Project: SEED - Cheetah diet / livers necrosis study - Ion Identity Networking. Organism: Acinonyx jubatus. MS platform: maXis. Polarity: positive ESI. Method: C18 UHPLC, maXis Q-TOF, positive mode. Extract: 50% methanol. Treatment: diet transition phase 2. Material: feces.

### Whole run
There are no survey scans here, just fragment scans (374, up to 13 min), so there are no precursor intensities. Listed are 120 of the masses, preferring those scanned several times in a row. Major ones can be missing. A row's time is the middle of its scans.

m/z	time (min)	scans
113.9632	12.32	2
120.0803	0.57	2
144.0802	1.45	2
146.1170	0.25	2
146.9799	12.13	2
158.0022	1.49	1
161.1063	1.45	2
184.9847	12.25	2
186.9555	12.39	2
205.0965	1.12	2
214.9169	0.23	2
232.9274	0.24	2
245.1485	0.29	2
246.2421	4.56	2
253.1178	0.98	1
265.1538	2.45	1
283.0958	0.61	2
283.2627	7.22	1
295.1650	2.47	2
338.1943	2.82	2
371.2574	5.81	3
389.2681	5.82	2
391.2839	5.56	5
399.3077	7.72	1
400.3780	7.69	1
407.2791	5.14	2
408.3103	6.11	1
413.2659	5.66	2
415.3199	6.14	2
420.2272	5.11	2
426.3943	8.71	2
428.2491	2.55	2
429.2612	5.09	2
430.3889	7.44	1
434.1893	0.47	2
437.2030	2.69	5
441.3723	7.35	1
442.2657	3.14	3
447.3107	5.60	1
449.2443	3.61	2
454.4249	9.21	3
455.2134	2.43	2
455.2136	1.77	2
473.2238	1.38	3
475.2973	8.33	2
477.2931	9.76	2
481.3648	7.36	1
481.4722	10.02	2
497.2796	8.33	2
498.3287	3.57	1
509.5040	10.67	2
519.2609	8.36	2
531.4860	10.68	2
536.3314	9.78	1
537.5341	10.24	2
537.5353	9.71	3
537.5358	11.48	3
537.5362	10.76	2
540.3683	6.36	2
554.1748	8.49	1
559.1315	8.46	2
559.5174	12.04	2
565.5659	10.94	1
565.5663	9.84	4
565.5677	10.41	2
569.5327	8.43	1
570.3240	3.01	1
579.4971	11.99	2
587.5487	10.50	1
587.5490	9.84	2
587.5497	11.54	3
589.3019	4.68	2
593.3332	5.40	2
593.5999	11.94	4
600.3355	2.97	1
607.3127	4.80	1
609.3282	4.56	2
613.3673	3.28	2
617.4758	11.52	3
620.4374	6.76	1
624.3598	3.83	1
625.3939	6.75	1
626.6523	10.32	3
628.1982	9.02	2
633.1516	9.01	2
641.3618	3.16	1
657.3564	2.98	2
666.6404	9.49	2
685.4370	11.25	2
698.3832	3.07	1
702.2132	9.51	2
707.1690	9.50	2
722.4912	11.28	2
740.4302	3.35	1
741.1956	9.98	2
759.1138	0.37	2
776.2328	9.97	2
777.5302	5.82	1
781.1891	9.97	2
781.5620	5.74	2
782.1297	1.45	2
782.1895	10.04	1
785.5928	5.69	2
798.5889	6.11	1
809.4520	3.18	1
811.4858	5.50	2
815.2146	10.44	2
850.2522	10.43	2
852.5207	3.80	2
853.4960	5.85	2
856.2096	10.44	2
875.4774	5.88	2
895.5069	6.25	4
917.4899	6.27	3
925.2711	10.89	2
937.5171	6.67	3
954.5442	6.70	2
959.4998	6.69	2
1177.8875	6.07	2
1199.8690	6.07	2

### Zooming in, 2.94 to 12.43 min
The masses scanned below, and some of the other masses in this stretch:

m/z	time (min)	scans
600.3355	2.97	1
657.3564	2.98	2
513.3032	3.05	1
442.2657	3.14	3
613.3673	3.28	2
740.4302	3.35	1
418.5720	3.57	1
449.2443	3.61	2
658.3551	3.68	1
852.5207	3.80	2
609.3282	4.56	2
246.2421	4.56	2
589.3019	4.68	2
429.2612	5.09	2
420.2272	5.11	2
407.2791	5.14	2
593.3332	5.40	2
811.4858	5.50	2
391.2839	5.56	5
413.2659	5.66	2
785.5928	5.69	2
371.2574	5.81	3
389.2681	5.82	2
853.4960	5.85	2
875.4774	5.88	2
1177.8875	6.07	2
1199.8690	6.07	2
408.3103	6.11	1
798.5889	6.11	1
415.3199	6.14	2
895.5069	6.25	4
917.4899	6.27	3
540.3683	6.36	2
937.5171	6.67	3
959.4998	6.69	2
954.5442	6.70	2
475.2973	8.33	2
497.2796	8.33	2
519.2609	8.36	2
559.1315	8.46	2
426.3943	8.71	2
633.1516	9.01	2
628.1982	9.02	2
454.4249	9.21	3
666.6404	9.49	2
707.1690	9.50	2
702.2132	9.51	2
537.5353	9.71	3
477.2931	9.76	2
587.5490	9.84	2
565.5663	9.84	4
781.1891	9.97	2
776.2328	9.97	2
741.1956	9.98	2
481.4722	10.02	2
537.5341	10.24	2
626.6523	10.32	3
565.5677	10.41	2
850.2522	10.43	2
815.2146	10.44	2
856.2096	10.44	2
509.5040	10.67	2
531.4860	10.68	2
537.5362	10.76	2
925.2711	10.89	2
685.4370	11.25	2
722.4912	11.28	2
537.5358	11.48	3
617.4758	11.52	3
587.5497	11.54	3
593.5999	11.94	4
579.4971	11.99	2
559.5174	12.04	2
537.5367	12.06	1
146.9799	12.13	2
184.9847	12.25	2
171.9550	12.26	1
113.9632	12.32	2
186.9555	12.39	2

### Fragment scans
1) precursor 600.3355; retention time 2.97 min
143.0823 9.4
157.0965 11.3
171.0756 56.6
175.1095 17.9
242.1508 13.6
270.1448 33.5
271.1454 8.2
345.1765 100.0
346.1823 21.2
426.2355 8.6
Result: Likely formula C26H45N7O9 ([M+H]+, ion C26H46N7O9+).
Annotated peaks:
345.1765 = C14H25N4O6+
175.1095 = C10H13N3+•
171.0756 = C7H11N2O3+
157.0965 = C7H13N2O2+

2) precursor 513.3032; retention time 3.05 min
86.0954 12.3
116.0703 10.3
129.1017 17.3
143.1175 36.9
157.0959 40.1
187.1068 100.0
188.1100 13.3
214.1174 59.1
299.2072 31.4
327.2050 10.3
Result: Small ions: 116.0703 C5H10NO2+, 86.0954 C5H12N+.

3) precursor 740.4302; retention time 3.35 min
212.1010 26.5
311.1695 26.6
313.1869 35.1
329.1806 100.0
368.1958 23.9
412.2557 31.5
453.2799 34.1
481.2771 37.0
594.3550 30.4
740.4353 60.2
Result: No annotation.

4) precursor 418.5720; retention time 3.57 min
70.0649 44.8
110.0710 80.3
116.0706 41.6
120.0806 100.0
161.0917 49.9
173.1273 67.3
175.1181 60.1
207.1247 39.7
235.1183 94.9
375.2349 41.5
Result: Small ions: 161.0917 C6H13N2O3+, 120.0806 C8H10N+, 116.0706 C5H10NO2+, 70.0649 C4H8N+.

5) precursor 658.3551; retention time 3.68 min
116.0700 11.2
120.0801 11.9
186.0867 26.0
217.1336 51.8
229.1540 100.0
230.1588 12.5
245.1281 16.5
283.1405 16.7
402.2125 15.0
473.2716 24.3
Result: Small ions: 120.0801 C8H10N+, 116.0700 C5H10NO2+.

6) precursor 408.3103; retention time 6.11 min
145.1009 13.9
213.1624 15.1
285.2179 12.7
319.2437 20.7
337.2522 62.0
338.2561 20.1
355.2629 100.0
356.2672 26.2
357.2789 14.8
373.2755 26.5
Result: [M+NH4]+ of C24H38O4; a weak lead is 7alpha-hydroxy-3-oxo-5beta-cholan-24-oate, CC(CCC(=O)O)C1CCC2C3C(O)CC4CC(=O)CCC4(C)C3CCC12C or something close to it. Class: Steroids and steroid derivatives.
Ranked candidates for C24H38O4 [M+NH4]+:
7alpha-hydroxy-3-oxo-5beta-cholan-24-oate, CC(CCC(=O)O)C1CCC2C3C(O)CC4CC(=O)CCC4(C)C3CCC12C (0.41)
12alpha-hydroxy-3-oxo-5beta-cholan-24-oate, CC(CCC(=O)O)C1CCC2C3CCC4CC(=O)CCC4(C)C3CC(O)C12C (0.24)
3beta-Hydroxy-11-oxo-5beta-cholan-24-oic Acid, CC(CCC(=O)O)C1CCC2C3CCC4CC(O)CCC4(C)C3C(=O)CC12C (0.06)
CC(CCC(=O)O)C1CCC2C3CC(=O)C4CC(O)CCC4(C)C3CCC12C (0.05)
none of these (0.24)
Annotated peaks:
355.2629 = C24H35O2+ (2 H2O + NH3 lost)
337.2522 = C24H33O+
213.1624 = C16H21+
145.1009 = C11H13+

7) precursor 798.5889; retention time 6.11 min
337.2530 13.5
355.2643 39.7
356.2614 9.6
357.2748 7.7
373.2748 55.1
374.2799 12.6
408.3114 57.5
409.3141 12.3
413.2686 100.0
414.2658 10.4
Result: Comes out with scan 6, and together they fit one molecule, C24H38O4, as [M+NH4]+ there and [2M+NH4]+ here. That would make the ion C48H80NO8+.
Annotated peaks:
413.2686 = C26H37O4+
408.3114 = C24H42NO4+
373.2748 = C27H35N+•
337.2530 = C24H33O+

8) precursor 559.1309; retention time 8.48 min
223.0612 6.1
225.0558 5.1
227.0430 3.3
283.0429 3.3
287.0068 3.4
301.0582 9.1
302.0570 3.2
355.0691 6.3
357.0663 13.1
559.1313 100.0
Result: Likely siloxane background ion. A better scan would help confirm this.

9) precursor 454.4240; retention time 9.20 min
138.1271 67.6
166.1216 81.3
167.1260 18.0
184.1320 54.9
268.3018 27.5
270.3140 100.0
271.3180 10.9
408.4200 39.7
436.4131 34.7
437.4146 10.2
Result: [M+H]+ of C28H55NO3; a weak lead is 10-(octadecylamino)-10-oxodecanoic acid, CCCCCCCCCCCCCCCCCCNC(=O)CCCCCCCCC(=O)O or something close to it.
Annotated peaks:
436.4131 = C28H54NO2+ (H2O lost)
408.4200 = C27H54NO+ (CH2O2 lost)
270.3140 = C18H40N+
184.1320 = C10H18NO2+
166.1216 = C10H16NO+
138.1271 = C9H16N+

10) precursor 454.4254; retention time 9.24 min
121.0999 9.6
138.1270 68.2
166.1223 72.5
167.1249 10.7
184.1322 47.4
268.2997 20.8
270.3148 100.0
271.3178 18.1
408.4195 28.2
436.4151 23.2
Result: [M+H]+ of C28H55NO3; a weak lead is 10-(octadecylamino)-10-oxodecanoic acid, CCCCCCCCCCCCCCCCCCNC(=O)CCCCCCCCC(=O)O or something close to it.
Annotated peaks:
436.4151 = C28H54NO2+ (H2O lost)
408.4195 = C27H54NO+ (CH2O2 lost)
270.3148 = C18H40N+
268.2997 = C18H38N+
184.1322 = C10H18NO2+
166.1223 = C10H16NO+
138.1270 = C9H16N+
121.0999 = C9H13+

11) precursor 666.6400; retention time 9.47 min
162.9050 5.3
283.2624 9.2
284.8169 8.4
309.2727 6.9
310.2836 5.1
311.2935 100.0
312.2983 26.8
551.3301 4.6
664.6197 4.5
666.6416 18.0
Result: Likely siloxane background ion. A better scan would help confirm this.

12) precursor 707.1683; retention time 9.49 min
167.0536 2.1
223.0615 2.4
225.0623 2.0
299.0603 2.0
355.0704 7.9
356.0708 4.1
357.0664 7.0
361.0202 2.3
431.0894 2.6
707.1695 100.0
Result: Likely siloxane background ion. A better scan would help confirm this.

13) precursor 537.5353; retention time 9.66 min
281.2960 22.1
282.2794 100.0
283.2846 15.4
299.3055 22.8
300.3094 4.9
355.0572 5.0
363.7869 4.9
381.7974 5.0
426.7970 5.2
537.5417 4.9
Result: [M+H]+ of C34H68N2O2; a weak lead is N-[2-(hexadecanoylamino)ethyl]hexadecanamide, CCCCCCCCCCCCCCCC(=O)NCCNC(=O)CCCCCCCCCCCCCCC or something close to it. A better scan would help confirm this.
Annotated peaks:
299.3055 = C18H39N2O+
282.2794 = C18H36NO+

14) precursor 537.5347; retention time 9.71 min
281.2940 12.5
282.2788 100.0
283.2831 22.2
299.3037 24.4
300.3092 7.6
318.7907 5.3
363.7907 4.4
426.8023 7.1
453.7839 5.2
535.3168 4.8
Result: [M+H]+ of C34H68N2O2; a weak lead is N-[2-(hexadecanoylamino)ethyl]hexadecanamide, CCCCCCCCCCCCCCCC(=O)NCCNC(=O)CCCCCCCCCCCCCCC or something close to it. Class: Fatty Acyls.
Annotated peaks:
299.3037 = C18H39N2O+
282.2788 = C18H36NO+
281.2940 = C18H37N2+

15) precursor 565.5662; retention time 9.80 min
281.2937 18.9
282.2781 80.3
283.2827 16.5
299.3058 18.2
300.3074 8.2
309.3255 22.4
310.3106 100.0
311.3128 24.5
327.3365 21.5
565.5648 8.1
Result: Likely N-[2-(hexadecanoylamino)ethyl]octadecanamide, CCCCCCCCCCCCCCCCCC(=O)NCCNC(=O)CCCCCCCCCCCCCCC or a close isomer (C36H72N2O2, [M+H]+). Class: Fatty Acyls.
Annotated peaks:
565.5648 = C36H73N2O2+ (precursor)
327.3365 = C20H43N2O+
310.3106 = C20H40NO+
309.3255 = C20H41N2+
299.3058 = C18H39N2O+
282.2781 = C18H36NO+
281.2937 = C18H37N2+

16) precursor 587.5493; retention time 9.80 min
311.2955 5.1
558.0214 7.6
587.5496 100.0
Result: Elutes with scan 15, and together they fit one molecule, C36H72N2O2, as [M+H]+ there and [M+Na]+ here. That would make the ion C36H72N2NaO2+.

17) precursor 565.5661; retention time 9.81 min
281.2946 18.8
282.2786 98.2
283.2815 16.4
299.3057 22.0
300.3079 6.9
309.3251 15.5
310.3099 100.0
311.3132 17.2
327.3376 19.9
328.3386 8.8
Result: Likely N-[2-(hexadecanoylamino)ethyl]octadecanamide, CCCCCCCCCCCCCCCCCC(=O)NCCNC(=O)CCCCCCCCCCCCCCC or a close isomer (C36H72N2O2, [M+H]+). Class: Fatty Acyls.
Annotated peaks:
327.3376 = C20H43N2O+
310.3099 = C20H40NO+
309.3251 = C20H41N2+
299.3057 = C18H39N2O+
282.2786 = C18H36NO+
281.2946 = C18H37N2+

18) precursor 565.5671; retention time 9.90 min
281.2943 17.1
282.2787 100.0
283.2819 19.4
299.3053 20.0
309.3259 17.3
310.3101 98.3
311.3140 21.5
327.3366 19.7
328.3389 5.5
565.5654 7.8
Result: Likely N-[2-(hexadecanoylamino)ethyl]octadecanamide, CCCCCCCCCCCCCCCCCC(=O)NCCNC(=O)CCCCCCCCCCCCCCC or a close isomer (C36H72N2O2, [M+H]+). Class: Fatty Acyls.
Annotated peaks:
565.5654 = C36H73N2O2+ (precursor)
327.3366 = C20H43N2O+
310.3101 = C20H40NO+
309.3259 = C20H41N2+
299.3053 = C18H39N2O+
282.2787 = C18H36NO+
281.2943 = C18H37N2+

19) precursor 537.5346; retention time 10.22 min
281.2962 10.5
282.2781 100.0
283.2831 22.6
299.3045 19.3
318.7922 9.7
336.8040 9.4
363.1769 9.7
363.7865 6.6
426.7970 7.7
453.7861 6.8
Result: [M+H]+ of C34H68N2O2; a weak lead is N-[2-(hexadecanoylamino)ethyl]hexadecanamide, CCCCCCCCCCCCCCCC(=O)NCCNC(=O)CCCCCCCCCCCCCCC or something close to it. Class: Fatty Acyls.
Annotated peaks:
299.3045 = C18H39N2O+
282.2781 = C18H36NO+

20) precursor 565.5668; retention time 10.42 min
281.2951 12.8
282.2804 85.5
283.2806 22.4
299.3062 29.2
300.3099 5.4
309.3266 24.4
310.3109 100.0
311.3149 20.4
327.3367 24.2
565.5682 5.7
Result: Likely N-[2-(hexadecanoylamino)ethyl]octadecanamide, CCCCCCCCCCCCCCCCCC(=O)NCCNC(=O)CCCCCCCCCCCCCCC or a close isomer (C36H72N2O2, [M+H]+). Class: Fatty Acyls.
Annotated peaks:
565.5682 = C36H73N2O2+ (precursor)
327.3367 = C20H43N2O+
310.3109 = C20H40NO+
309.3266 = C20H41N2+
299.3062 = C18H39N2O+
281.2951 = C18H37N2+

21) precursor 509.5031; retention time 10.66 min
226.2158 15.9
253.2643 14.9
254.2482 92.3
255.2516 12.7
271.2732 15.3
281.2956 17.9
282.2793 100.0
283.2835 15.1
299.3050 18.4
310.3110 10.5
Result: [M+H]+ of C32H64N2O2; a weak lead is N-[2-(tetradecanoylamino)ethyl]hexadecanamide, CCCCCCCCCCCCCCCC(=O)NCCNC(=O)CCCCCCCCCCCCC or something close to it. Class: Fatty Acyls.
Annotated peaks:
310.3110 = C20H40NO+
299.3050 = C18H39N2O+
282.2793 = C18H36NO+
281.2956 = C18H37N2+
271.2732 = C16H35N2O+
254.2482 = C16H32NO+
253.2643 = C16H33N2+
226.2158 = C14H28NO+

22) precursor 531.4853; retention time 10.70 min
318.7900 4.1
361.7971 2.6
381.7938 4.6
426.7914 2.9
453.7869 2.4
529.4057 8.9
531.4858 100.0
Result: Comes out with scan 21, and the two masses fit one molecule, C32H64N2O2, as [M+H]+ there and [M+Na]+ here. The ion is then C32H64N2NaO2+.

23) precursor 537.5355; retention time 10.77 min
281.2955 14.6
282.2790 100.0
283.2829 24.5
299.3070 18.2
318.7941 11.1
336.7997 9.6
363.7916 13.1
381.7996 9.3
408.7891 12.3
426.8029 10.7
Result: [M+H]+ of C34H68N2O2; a weak lead is N-[2-(hexadecanoylamino)ethyl]hexadecanamide, CCCCCCCCCCCCCCCC(=O)NCCNC(=O)CCCCCCCCCCCCCCC or something close to it. A better scan would help confirm this.
Annotated peaks:
282.2790 = C18H36NO+
281.2955 = C18H37N2+

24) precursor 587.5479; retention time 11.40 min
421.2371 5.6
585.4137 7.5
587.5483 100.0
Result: Likely inorganic or metal-containing ion. A better scan would help confirm this.

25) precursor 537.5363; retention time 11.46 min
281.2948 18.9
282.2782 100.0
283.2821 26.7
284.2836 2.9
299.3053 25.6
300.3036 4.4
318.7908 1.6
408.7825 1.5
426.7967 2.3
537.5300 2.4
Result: [M+H]+ of C34H68N2O2; a weak lead is N-[2-(hexadecanoylamino)ethyl]hexadecanamide, CCCCCCCCCCCCCCCC(=O)NCCNC(=O)CCCCCCCCCCCCCCC or something close to it.
Annotated peaks:
537.5300 = C34H69N2O2+ (precursor)
299.3053 = C18H39N2O+
282.2782 = C18H36NO+
281.2948 = C18H37N2+

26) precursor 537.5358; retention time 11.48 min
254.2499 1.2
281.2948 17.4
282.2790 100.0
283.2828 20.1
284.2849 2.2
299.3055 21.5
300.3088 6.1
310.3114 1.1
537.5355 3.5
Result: [M+H]+ of C34H68N2O2; a weak lead is N-[2-(hexadecanoylamino)ethyl]hexadecanamide, CCCCCCCCCCCCCCCC(=O)NCCNC(=O)CCCCCCCCCCCCCCC or something close to it. Class: Fatty Acyls.
Annotated peaks:
537.5355 = C34H69N2O2+ (precursor)
299.3055 = C18H39N2O+
282.2790 = C18H36NO+
281.2948 = C18H37N2+

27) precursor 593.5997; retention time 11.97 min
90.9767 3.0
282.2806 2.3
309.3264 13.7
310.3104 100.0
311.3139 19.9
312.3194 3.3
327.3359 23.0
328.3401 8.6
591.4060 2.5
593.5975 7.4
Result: Ion formula probably C38H77N2O2+. This spectrum alone may not be enough to confirm it.
Ranked candidates for C38H76N2O2 [M+H]+:
CCCCCCCCCCCCCCCCCC(=O)NCCNC(=O)CCCCCCCCCCCCCCCCC (0.39)
none of these (0.61)
Annotated peaks:
593.5975 = C38H77N2O2+ (precursor)
327.3359 = C20H43N2O+
310.3104 = C20H40NO+
309.3264 = C20H41N2+

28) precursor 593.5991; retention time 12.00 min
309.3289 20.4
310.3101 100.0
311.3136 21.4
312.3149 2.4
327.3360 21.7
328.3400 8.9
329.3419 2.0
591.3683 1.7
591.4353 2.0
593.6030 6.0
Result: Ion formula probably C38H77N2O2+. This spectrum alone may not be enough to confirm it.
Ranked candidates for C38H76N2O2 [M+H]+:
CCCCCCCCCCCCCCCCCC(=O)NCCNC(=O)CCCCCCCCCCCCCCCCC (0.39)
none of these (0.61)
Annotated peaks:
593.6030 = C38H77N2O2+ (precursor)
327.3360 = C20H43N2O+
310.3101 = C20H40NO+

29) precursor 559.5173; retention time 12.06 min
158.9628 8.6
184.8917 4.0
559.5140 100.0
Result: Likely inorganic or metal-containing ion. A better scan would help confirm this.

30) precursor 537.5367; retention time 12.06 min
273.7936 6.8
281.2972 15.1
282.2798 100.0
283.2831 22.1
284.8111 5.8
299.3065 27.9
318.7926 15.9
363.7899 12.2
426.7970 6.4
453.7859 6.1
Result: [M+H]+ of C34H68N2O2; a weak lead is N-[2-(hexadecanoylamino)ethyl]hexadecanamide, CCCCCCCCCCCCCCCC(=O)NCCNC(=O)CCCCCCCCCCCCCCC or something close to it.
Annotated peaks:
299.3065 = C18H39N2O+
282.2798 = C18H36NO+

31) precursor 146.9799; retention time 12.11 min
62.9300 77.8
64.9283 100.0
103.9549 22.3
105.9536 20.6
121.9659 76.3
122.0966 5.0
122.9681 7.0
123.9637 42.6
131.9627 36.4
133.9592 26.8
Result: Likely inorganic or metal-containing ion.

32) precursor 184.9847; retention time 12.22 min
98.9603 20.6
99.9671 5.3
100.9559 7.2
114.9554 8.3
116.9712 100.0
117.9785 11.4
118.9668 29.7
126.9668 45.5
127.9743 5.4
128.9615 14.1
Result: Likely inorganic or metal-containing ion.

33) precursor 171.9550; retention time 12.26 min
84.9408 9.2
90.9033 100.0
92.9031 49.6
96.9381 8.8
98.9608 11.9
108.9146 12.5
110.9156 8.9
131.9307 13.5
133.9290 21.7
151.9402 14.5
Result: Likely inorganic or metal-containing ion.

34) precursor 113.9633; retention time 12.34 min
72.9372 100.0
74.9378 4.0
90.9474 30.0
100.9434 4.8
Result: Likely inorganic or metal-containing ion.

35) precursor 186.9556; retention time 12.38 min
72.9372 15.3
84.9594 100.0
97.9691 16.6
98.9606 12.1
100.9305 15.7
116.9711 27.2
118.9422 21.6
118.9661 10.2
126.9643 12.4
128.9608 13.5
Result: Likely inorganic or metal-containing ion.

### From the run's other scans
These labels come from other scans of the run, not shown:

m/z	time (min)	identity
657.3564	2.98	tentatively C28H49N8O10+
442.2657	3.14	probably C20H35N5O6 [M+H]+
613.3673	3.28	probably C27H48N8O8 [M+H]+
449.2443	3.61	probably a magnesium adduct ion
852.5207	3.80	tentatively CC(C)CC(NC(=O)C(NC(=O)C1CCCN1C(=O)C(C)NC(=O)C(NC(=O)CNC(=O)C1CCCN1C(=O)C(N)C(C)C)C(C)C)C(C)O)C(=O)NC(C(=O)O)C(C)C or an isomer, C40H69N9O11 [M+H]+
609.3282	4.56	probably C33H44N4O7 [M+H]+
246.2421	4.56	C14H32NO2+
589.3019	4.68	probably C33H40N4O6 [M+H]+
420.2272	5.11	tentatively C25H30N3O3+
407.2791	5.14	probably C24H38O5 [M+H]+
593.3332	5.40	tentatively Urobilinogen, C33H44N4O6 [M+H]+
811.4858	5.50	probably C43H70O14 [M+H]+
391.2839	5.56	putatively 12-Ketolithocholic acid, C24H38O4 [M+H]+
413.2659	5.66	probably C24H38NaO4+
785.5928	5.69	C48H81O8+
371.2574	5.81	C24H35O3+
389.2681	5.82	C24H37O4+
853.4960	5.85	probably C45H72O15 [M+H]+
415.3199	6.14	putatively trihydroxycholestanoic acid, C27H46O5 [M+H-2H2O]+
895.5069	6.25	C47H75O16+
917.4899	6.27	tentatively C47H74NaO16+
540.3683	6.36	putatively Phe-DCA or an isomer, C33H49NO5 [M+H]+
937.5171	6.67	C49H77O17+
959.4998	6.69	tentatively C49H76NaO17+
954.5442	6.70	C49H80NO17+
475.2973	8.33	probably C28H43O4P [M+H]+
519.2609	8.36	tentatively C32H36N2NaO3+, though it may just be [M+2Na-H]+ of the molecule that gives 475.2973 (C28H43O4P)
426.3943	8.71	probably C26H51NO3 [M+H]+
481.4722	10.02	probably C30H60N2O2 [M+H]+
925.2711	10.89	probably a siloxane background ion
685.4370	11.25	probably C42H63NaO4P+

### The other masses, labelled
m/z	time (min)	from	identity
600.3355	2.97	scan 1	probably C26H45N7O9 [M+H]+
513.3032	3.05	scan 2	not assigned
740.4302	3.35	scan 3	not assigned
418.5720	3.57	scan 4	not assigned
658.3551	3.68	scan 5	not assigned
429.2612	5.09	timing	probably [M+Na]+ of the molecule that gives 407.2791 (C24H38O5)
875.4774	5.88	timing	probably [M+Na]+ of the molecule that gives 853.4960 (C45H72O15)
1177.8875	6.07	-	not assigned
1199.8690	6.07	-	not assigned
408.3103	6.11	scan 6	tentatively 7alpha-hydroxy-3-oxo-5beta-cholan-24-oate or an isomer, C24H38O4 [M+NH4]+
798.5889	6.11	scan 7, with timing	probably [2M+NH4]+ of the molecule that gives 408.3103 (tentatively 7alpha-hydroxy-3-oxo-5beta-cholan-24-oate or an isomer)
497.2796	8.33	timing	probably [M+Na]+ of the molecule that gives 475.2973 (C28H43O4P)
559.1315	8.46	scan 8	probably a siloxane background ion
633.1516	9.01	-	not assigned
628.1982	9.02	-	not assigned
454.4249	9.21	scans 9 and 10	tentatively 10-(octadecylamino)-10-oxodecanoic acid or an isomer, C28H55NO3 [M+H]+, usually a lab contaminant
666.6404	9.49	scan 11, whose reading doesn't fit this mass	not assigned
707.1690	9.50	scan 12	probably a siloxane background ion
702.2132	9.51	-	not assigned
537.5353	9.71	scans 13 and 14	tentatively N-[2-(hexadecanoylamino)ethyl]hexadecanamide or an isomer, C34H68N2O2 [M+H]+, usually a lab contaminant
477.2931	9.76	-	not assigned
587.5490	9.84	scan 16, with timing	probably [M+Na]+ of the molecule that gives 565.5663 (likely N-[2-(hexadecanoylamino)ethyl]octadecanamide or an isomer), usually a lab contaminant
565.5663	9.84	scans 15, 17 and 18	likely N-[2-(hexadecanoylamino)ethyl]octadecanamide or an isomer, C36H72N2O2 [M+H]+, usually a lab contaminant
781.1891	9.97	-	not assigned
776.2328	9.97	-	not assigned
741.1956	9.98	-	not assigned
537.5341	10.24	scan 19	tentatively N-[2-(hexadecanoylamino)ethyl]hexadecanamide or an isomer, C34H68N2O2 [M+H]+, usually a lab contaminant
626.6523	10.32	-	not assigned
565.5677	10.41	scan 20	likely N-[2-(hexadecanoylamino)ethyl]octadecanamide or an isomer, C36H72N2O2 [M+H]+, usually a lab contaminant
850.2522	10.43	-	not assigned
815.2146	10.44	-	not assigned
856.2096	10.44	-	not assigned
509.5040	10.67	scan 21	tentatively N-[2-(tetradecanoylamino)ethyl]hexadecanamide or an isomer, C32H64N2O2 [M+H]+, usually a lab contaminant
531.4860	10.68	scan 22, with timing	probably [M+Na]+ of the molecule that gives 509.5040 (C32H64N2O2), usually a lab contaminant
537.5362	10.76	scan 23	tentatively N-[2-(hexadecanoylamino)ethyl]hexadecanamide or an isomer, C34H68N2O2 [M+H]+, usually a lab contaminant
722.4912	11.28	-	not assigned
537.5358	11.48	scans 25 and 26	tentatively N-[2-(hexadecanoylamino)ethyl]hexadecanamide or an isomer, C34H68N2O2 [M+H]+, usually a lab contaminant
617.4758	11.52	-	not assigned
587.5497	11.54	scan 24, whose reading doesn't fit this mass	not assigned
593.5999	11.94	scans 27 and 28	tentatively C38H77N2O2+
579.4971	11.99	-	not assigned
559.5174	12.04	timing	probably [M+Na]+ of the molecule that gives 537.5367 (tentatively N-[2-(hexadecanoylamino)ethyl]hexadecanamide or an isomer), usually a lab contaminant
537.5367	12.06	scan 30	tentatively N-[2-(hexadecanoylamino)ethyl]hexadecanamide or an isomer, C34H68N2O2 [M+H]+, usually a lab contaminant
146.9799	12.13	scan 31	probably an inorganic or metal-containing ion
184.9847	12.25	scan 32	probably an inorganic or metal-containing ion
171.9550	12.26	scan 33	probably an inorganic or metal-containing ion
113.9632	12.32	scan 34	probably an inorganic or metal-containing ion
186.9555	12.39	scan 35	probably an inorganic or metal-containing ion

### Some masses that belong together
- At 5.14 min, 2 masses probably come from one molecule, C24H38O5: 407.2791 [M+H]+ and 429.2612 [M+Na]+.
- At 5.85 min, 2 masses probably come from one molecule, C45H72O15: 853.4960 [M+H]+ and 875.4774 [M+Na]+.
- At 6.11 min, 2 masses probably come from one molecule, tentatively 7alpha-hydroxy-3-oxo-5beta-cholan-24-oate or an isomer (C24H38O4): 408.3103 [M+NH4]+ and 798.5889 [2M+NH4]+.
- At 8.33 min, 2 masses probably come from one molecule, C28H43O4P: 475.2973 [M+H]+ and 497.2796 [M+Na]+.
- At 9.84 min, 2 masses probably come from one molecule, likely N-[2-(hexadecanoylamino)ethyl]octadecanamide or an isomer (C36H72N2O2), usually a lab contaminant: 565.5663 [M+H]+ and 587.5490 [M+Na]+.
- At 10.67 min, 2 masses probably come from one molecule, tentatively N-[2-(tetradecanoylamino)ethyl]hexadecanamide or an isomer (C32H64N2O2), usually a lab contaminant: 509.5040 [M+H]+ and 531.4860 [M+Na]+.
- At 12.06 min, 2 masses probably come from one molecule, tentatively N-[2-(hexadecanoylamino)ethyl]hexadecanamide or an isomer (C34H68N2O2), usually a lab contaminant: 537.5367 [M+H]+ and 559.5174 [M+Na]+.